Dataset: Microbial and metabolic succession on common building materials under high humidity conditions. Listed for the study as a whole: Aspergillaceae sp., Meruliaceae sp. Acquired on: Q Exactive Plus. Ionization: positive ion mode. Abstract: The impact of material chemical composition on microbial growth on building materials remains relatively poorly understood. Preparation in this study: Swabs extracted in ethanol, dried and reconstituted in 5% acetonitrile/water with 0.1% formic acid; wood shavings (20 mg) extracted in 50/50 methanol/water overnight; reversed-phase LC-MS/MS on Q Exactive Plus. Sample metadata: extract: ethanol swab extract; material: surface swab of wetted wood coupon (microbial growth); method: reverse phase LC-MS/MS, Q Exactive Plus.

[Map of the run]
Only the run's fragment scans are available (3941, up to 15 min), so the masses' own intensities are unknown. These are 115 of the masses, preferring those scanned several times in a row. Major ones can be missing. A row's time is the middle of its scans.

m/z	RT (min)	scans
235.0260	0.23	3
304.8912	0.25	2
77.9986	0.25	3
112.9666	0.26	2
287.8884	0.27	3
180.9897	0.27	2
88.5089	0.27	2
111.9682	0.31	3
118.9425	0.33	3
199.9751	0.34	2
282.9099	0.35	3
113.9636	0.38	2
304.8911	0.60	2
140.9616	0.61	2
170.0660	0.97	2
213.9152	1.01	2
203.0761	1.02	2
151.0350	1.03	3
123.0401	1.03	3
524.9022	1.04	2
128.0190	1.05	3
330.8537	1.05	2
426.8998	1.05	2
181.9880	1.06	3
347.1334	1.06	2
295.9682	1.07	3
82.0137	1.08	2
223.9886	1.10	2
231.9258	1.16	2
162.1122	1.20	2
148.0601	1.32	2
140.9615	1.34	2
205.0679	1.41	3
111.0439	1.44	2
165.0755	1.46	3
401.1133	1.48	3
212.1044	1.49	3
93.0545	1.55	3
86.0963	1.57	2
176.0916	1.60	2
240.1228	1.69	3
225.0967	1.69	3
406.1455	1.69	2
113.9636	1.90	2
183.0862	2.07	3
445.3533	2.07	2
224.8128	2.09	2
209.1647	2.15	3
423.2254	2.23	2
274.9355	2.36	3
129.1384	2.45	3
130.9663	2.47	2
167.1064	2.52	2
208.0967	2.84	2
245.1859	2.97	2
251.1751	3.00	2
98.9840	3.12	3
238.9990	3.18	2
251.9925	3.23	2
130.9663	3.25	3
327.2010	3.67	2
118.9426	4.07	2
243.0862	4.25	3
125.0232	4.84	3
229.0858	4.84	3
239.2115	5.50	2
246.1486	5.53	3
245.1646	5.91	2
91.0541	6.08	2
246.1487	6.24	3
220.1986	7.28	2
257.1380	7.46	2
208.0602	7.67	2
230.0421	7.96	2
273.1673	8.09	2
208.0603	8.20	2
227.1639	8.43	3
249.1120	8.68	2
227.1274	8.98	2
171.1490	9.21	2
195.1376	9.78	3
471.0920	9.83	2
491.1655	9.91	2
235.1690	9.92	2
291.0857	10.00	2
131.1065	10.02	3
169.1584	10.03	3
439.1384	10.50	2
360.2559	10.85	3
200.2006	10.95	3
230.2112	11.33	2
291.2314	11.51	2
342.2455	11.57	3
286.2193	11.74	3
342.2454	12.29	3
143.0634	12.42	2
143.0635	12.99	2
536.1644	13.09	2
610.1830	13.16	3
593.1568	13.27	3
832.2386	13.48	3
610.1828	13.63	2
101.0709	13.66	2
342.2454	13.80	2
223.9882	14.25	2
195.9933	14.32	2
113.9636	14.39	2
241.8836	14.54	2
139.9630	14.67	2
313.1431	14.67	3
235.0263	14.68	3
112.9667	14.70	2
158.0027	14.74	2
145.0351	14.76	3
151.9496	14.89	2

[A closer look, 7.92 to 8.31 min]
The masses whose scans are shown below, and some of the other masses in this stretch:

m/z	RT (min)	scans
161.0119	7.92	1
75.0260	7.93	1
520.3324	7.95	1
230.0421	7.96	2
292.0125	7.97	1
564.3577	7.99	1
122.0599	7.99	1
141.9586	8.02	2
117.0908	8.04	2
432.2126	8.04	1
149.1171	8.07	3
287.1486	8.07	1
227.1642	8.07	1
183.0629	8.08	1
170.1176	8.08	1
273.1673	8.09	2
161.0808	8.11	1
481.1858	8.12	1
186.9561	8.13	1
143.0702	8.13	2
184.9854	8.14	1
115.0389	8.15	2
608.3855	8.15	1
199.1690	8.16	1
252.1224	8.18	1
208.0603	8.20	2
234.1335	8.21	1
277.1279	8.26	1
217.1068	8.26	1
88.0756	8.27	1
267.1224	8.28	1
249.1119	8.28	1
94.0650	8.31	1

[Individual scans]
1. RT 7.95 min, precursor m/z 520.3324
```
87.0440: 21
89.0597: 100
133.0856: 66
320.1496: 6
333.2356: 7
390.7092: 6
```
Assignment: [M+NH4]+ of C22H46O12: undecaethylene glycol, OCCOCCOCCOCCOCCOCCOCCOCCOCCOCCOCCO. Class: Organooxygen compounds.
Ranked candidates for C22H46O12 [M+NH4]+:
  94% undecaethylene glycol, OCCOCCOCCOCCOCCOCCOCCOCCOCCOCCOCCO
  6% not listed
Peak formulas, by exact mass:
  87.0440: C4H7O2+
  89.0597: C4H9O2+ (piece *CCOCCO)
  133.0856: C6H13O3+ (piece *CCOCCOCCO)

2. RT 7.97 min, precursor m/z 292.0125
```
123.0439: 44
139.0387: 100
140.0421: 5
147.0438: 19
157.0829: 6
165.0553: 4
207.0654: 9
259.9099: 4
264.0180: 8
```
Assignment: Fragments with one fitting formula: 139.0387 C7H7O3+, 123.0439 C7H7O2+. Ranked ion formulas (unconfirmed): C11H12Cl2NO4+, score 0.13; C9H10NO8S+, score 0.11.

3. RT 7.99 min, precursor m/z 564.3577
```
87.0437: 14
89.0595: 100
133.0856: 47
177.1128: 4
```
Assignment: [M+NH4]+ of C24H50O13: dodecaethylene glycol, OCCOCCOCCOCCOCCOCCOCCOCCOCCOCCOCCOCCO. Class: Organooxygen compounds.
Ranked candidates for C24H50O13 [M+NH4]+:
  95% dodecaethylene glycol, OCCOCCOCCOCCOCCOCCOCCOCCOCCOCCOCCOCCO
  5% not listed
Peak formulas, by exact mass:
  87.0437: C4H7O2+
  89.0595: C4H9O2+ (piece *CCOCCO)
  133.0856: C6H13O3+ (piece *CCOCCOCCO)
  177.1128: C8H17O4+ (piece *CCOCCOCCOCCO)

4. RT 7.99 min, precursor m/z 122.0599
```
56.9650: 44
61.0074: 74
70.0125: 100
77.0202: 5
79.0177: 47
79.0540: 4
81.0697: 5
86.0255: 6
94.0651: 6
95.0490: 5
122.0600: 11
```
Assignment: The ion is C7H8NO+.

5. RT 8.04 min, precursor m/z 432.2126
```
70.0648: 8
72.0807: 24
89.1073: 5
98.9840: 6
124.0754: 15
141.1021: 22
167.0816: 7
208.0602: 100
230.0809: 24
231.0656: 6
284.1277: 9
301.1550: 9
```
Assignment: Ranked ion formulas (unconfirmed): C22H30N3O6+, score 0.55. Top candidate: [M+H]+ of C22H29N3O6. Under C22H30N3O6+: fragment formulas: 301.1550 C17H21N2O3+, 284.1277 C17H18NO3+, 231.0656 C13H11O4+, 230.0809 C13H12NO3+, 208.0602 C10H10NO4+, 167.0816 C8H11N2O2+, 141.1021 C7H13N2O+, 124.0754 C7H10NO+, 89.1073 C4H13N2+, 72.0807 C4H10N+, 70.0648 C4H8N+.

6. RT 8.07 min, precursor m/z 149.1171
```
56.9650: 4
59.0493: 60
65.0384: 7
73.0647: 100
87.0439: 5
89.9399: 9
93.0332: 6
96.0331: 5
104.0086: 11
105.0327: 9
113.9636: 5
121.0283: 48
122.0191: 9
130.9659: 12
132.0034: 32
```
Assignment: C7H17O3+; most likely C7H16O3 as [M+H]+. No structure assigned. Class: Organooxygen compounds.
Peak formulas, by exact mass:
  59.0493: C3H7O+ (C4H10O2 lost)
  65.0384: C5H5+
  73.0647: C4H9O+ (C3H8O2 lost)
  87.0439: C4H7O2+

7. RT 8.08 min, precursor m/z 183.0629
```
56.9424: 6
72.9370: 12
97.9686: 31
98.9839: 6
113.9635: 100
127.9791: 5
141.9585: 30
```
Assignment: The ion is C7H12NaO4+. This ion alone may not settle the call. Much of the strong signal is not assigned to this ion.

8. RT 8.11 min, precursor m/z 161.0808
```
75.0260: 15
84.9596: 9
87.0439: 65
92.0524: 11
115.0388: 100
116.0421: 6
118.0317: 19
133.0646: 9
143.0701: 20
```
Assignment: C7H13O4+; most likely C7H12O4 as [M+H]+. No structure assigned.
Ranked candidates for C7H12O4 [M+H]+:
  11% 4-ethoxy-2-methyl-4-oxobutanoic acid, CCOC(=O)CC(C)C(=O)O
  4% CCOC(=O)CCC(=O)OC
  3% Ethyl (2S)-2-(acetyloxy)propanoate, CCOC(=O)C(C)OC(C)=O
  82% not listed
Peak formulas, by exact mass:
  87.0439: C4H7O2+ (C3H6O2 lost)
  115.0388: C5H7O3+ (C2H6O lost)
  143.0701: C7H11O3+ (H2O lost)

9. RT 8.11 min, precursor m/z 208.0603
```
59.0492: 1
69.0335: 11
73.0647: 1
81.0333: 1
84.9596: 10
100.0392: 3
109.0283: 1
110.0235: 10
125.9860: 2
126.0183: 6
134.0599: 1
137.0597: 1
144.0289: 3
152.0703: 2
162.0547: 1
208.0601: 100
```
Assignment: C10H10NO4+; most likely C10H9NO4 as [M+H]+. No structure assigned.
Ranked candidates for C10H9NO4 [M+H]+:
  41% Pyranonigrin S, CC=Cc1oc2c(c(=O)c1O)C(=O)NC2
  4% CC=Cc1oc2c(c(=O)c1O)NCC2=O
  55% not listed
Peak formulas, by exact mass:
  69.0335: C4H5O+
  81.0333: C5H5O+
  100.0392: C4H6NO2+
  109.0283: C6H5O2+ (C4H5NO2 lost)
  110.0235: C5H4NO2+ (C5H6O2 lost)
  126.0183: C5H4NO3+ (C5H6O lost)
  134.0599: C8H8NO+ (C2H2O3 lost)
  137.0597: C8H9O2+ (C2HNO2 lost)
  144.0289: C5H6NO4+ (C5H4 lost)
  152.0703: C8H10NO2+ (C2O2 lost)
  162.0547: C9H8NO2+ (CH2O2 lost)
  208.0601: precursor

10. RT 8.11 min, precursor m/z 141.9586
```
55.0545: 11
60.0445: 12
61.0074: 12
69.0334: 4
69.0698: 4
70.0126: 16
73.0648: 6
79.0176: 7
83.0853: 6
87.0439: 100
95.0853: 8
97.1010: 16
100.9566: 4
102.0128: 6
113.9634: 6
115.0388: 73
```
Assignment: Reads as iron adduct ion (FeC3H4NO2+). This scan alone may not settle the call.

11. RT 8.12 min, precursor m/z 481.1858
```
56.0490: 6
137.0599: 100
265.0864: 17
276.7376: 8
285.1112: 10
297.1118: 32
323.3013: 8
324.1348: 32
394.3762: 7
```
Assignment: Best ion formula, uncertain: C27H29O8+.
Peak formulas, by exact mass:
  137.0599: C8H9O2+
  265.0864: C17H13O3+
  285.1112: C17H17O4+
  297.1118: C18H17O4+
  324.1348: C20H20O4+•

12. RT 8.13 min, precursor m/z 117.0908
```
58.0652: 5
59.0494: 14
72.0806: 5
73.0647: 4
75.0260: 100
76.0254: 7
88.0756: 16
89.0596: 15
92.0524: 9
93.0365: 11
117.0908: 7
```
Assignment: The ion is C6H13O2+. This scan alone may not settle the call. Much of the strong signal is not assigned to this ion.

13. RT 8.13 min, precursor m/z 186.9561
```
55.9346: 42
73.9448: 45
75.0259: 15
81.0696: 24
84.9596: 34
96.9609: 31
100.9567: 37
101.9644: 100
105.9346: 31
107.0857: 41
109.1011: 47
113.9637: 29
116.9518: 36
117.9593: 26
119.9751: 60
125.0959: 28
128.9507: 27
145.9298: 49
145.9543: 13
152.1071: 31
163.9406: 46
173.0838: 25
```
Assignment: Reads as inorganic or metal-containing ion.

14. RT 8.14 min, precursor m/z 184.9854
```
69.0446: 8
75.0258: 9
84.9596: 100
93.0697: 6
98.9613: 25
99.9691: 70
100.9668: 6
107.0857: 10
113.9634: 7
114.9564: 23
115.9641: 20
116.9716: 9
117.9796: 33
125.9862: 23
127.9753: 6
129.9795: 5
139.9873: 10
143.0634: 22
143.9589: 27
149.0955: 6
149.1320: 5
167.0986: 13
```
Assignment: Reads as inorganic or metal-containing ion.

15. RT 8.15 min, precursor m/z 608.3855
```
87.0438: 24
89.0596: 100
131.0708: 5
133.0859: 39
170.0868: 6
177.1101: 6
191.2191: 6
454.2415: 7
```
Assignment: [M+NH4]+ of C26H54O14: HO-PEG13-OH, OCCOCCOCCOCCOCCOCCOCCOCCOCCOCCOCCOCCOCCO. Class: Organooxygen compounds.
Ranked candidates for C26H54O14 [M+NH4]+:
  96% HO-PEG13-OH, OCCOCCOCCOCCOCCOCCOCCOCCOCCOCCOCCOCCOCCO
  4% not listed
Peak formulas, by exact mass:
  87.0438: C4H7O2+
  89.0596: C4H9O2+ (piece *CCOCCO)
  131.0708: C6H11O3+
  133.0859: C6H13O3+ (piece *CCOCCOCCO)

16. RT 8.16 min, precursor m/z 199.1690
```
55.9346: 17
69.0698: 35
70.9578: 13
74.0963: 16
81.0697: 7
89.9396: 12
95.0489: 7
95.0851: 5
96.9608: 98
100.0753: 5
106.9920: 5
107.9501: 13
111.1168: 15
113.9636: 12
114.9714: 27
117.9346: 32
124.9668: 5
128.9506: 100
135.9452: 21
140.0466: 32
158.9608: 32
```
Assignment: Best ion formula, uncertain: C12H23O2+. Much of the strong signal is not assigned to this ion.

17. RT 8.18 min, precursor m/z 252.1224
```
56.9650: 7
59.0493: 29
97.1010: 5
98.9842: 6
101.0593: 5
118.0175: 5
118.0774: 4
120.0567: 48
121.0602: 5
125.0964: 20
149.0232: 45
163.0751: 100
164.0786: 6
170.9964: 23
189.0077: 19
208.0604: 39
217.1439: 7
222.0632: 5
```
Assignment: The ion is C13H18NO4+.
Peak formulas, by exact mass:
  59.0493: C3H7O+
  97.1010: C7H13+
  101.0593: C5H9O2+
  120.0567: C8H8O+•
  125.0964: C8H13O+
  149.0232: C8H5O3+
  163.0751: C10H11O2+ (C3H7NO2 lost)
  208.0604: C10H10NO4+ (C3H8 lost)

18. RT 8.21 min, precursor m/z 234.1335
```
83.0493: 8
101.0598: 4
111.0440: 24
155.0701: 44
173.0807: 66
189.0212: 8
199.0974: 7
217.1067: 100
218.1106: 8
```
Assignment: The ion is C10H20NO5+.
Peak formulas, by exact mass:
  83.0493: C5H7O+
  101.0598: C5H9O2+
  111.0440: C6H7O2+
  155.0701: C8H11O3+
  173.0807: C8H13O4+ (C2H7NO lost)
  217.1067: C10H17O5+ (NH3 lost)

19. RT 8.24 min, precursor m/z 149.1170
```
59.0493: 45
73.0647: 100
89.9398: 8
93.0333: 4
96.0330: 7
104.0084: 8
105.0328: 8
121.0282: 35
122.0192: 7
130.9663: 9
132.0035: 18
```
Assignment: C7H17O3+; most likely C7H16O3 as [M+H]+. No structure assigned. Class: Organooxygen compounds.
Ranked candidates for C7H16O3 [M+H]+:
  8% 1-(1-methoxypropan-2-yloxy)propan-2-ol, COCC(C)OCC(C)O
  3% 2-(2-methoxypropoxy)propan-1-ol, COC(C)COC(C)CO
  3% 1-(2-methoxypropoxy)propan-2-ol, COC(C)COCC(C)O
  86% not listed
Peak formulas, by exact mass:
  59.0493: C3H7O+ (C4H10O2 lost)
  73.0647: C4H9O+ (C3H8O2 lost)

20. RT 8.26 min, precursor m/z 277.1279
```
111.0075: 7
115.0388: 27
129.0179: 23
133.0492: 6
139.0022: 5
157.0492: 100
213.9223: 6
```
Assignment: [M+H]+ of Triethyl citrate (C12H20O7); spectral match. CCOC(=O)CC(O)(CC(=O)OCC)C(=O)OCC. Class: Carboxylic acids and derivatives.
Peak formulas, by exact mass:
  111.0075: C5H3O3+
  115.0388: C5H7O3+
  129.0179: C5H5O4+
  133.0492: C5H9O4+
  157.0492: C7H9O4+

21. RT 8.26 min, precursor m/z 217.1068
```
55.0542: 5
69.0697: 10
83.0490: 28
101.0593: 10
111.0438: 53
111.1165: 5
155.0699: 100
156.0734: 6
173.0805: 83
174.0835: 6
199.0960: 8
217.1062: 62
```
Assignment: The ion is C10H17O5+.
Peak formulas, by exact mass:
  55.0542: C4H7+
  69.0697: C5H9+
  83.0490: C5H7O+
  101.0593: C5H9O2+
  111.0438: C6H7O2+
  111.1165: C8H15+
  155.0699: C8H11O3+ (C2H6O2 lost)
  173.0805: C8H13O4+ (C2H4O lost)
  199.0960: C10H15O4+ (H2O lost)
  217.1062: precursor

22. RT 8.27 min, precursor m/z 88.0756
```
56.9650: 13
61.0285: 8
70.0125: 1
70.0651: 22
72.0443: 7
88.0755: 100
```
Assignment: C4H10NO+; most likely C4H9NO as [M+H]+. No structure assigned.
Ranked candidates for C4H9NO [M+H]+:
  19% Dimethylacetamide, CC(=O)N(C)C
  11% Butyramide, CCCC(N)=O
  10% 2-(1-Aziridinyl)ethanol, OCCN1CC1
  7% Isobutyramide, CC(C)C(N)=O
  3% N-ethylacetamide, CCNC(C)=O
  50% not listed
Peak formulas, by exact mass:
  70.0651: C4H8N+ (H2O lost)
  72.0443: C3H6NO+ (CH4 lost)
  88.0755: precursor

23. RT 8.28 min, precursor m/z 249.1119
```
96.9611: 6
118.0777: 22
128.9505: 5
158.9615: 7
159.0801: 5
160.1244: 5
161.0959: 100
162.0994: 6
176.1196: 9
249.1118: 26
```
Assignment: The ion is C14H17O4+.
Peak formulas, by exact mass:
  118.0777: C9H10+•
  159.0801: C11H11O+ (C3H6O3 lost)
  161.0959: C11H13O+ (C3H4O3 lost)
  249.1118: precursor

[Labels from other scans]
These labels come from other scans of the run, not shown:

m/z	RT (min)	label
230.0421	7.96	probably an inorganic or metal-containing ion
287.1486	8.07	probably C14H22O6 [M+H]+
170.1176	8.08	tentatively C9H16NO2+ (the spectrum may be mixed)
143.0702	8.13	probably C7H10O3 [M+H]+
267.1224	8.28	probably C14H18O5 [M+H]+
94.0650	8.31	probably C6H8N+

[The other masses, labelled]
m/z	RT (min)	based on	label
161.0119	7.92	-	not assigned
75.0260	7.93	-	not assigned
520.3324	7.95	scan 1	undecaethylene glycol, C22H46O12 [M+NH4]+, usually a lab contaminant
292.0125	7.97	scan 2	not assigned
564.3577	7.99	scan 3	dodecaethylene glycol, C24H50O13 [M+NH4]+, usually a lab contaminant
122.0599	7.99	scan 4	probably C7H8NO+
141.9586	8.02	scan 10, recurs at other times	probably an iron adduct ion (perhaps background, or a peak's tail)
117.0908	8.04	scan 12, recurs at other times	probably C6H13O2+ (the spectrum may be mixed) (perhaps background, or a peak's tail)
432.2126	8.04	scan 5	not assigned
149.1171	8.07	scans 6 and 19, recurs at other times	probably C7H16O3 [M+H]+ (perhaps background, or a peak's tail)
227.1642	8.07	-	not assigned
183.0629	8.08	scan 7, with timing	probably [M+Na]+ of the molecule that gives 161.0808 (C7H12O4)
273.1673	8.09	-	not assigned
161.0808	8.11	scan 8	probably C7H12O4 [M+H]+
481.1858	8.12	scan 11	tentatively C27H29O8+
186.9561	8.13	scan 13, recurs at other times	probably an inorganic or metal-containing ion (perhaps background, or a peak's tail)
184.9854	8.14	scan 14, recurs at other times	probably an inorganic or metal-containing ion (perhaps background, or a peak's tail)
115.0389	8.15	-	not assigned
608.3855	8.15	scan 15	HO-PEG13-OH, C26H54O14 [M+NH4]+, usually a lab contaminant
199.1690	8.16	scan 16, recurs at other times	tentatively C12H23O2+ (the spectrum may be mixed) (perhaps background, or a peak's tail)
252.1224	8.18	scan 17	C13H18NO4+
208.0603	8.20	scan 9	probably C10H9NO4 [M+H]+
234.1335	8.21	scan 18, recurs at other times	C10H20NO5+ (perhaps background, or a peak's tail)
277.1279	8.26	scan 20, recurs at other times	putatively Triethyl citrate, C12H20O7 [M+H]+, usually a lab contaminant (perhaps background, or a peak's tail)
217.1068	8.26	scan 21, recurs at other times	C10H17O5+ (perhaps background, or a peak's tail)
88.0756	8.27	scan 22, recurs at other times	probably C4H9NO [M+H]+ (perhaps background, or a peak's tail)
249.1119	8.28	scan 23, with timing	probably [M+H-H2O]+ of the molecule that gives 267.1224 (C14H18O5)

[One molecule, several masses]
- At 8.11 min, 2 masses probably come from one molecule, C7H12O4: 161.0808 [M+H]+ and 183.0629 [M+Na]+.
- At 8.28 min, 2 masses probably come from one molecule, C14H18O5: 267.1224 [M+H]+ and 249.1119 [M+H-H2O]+.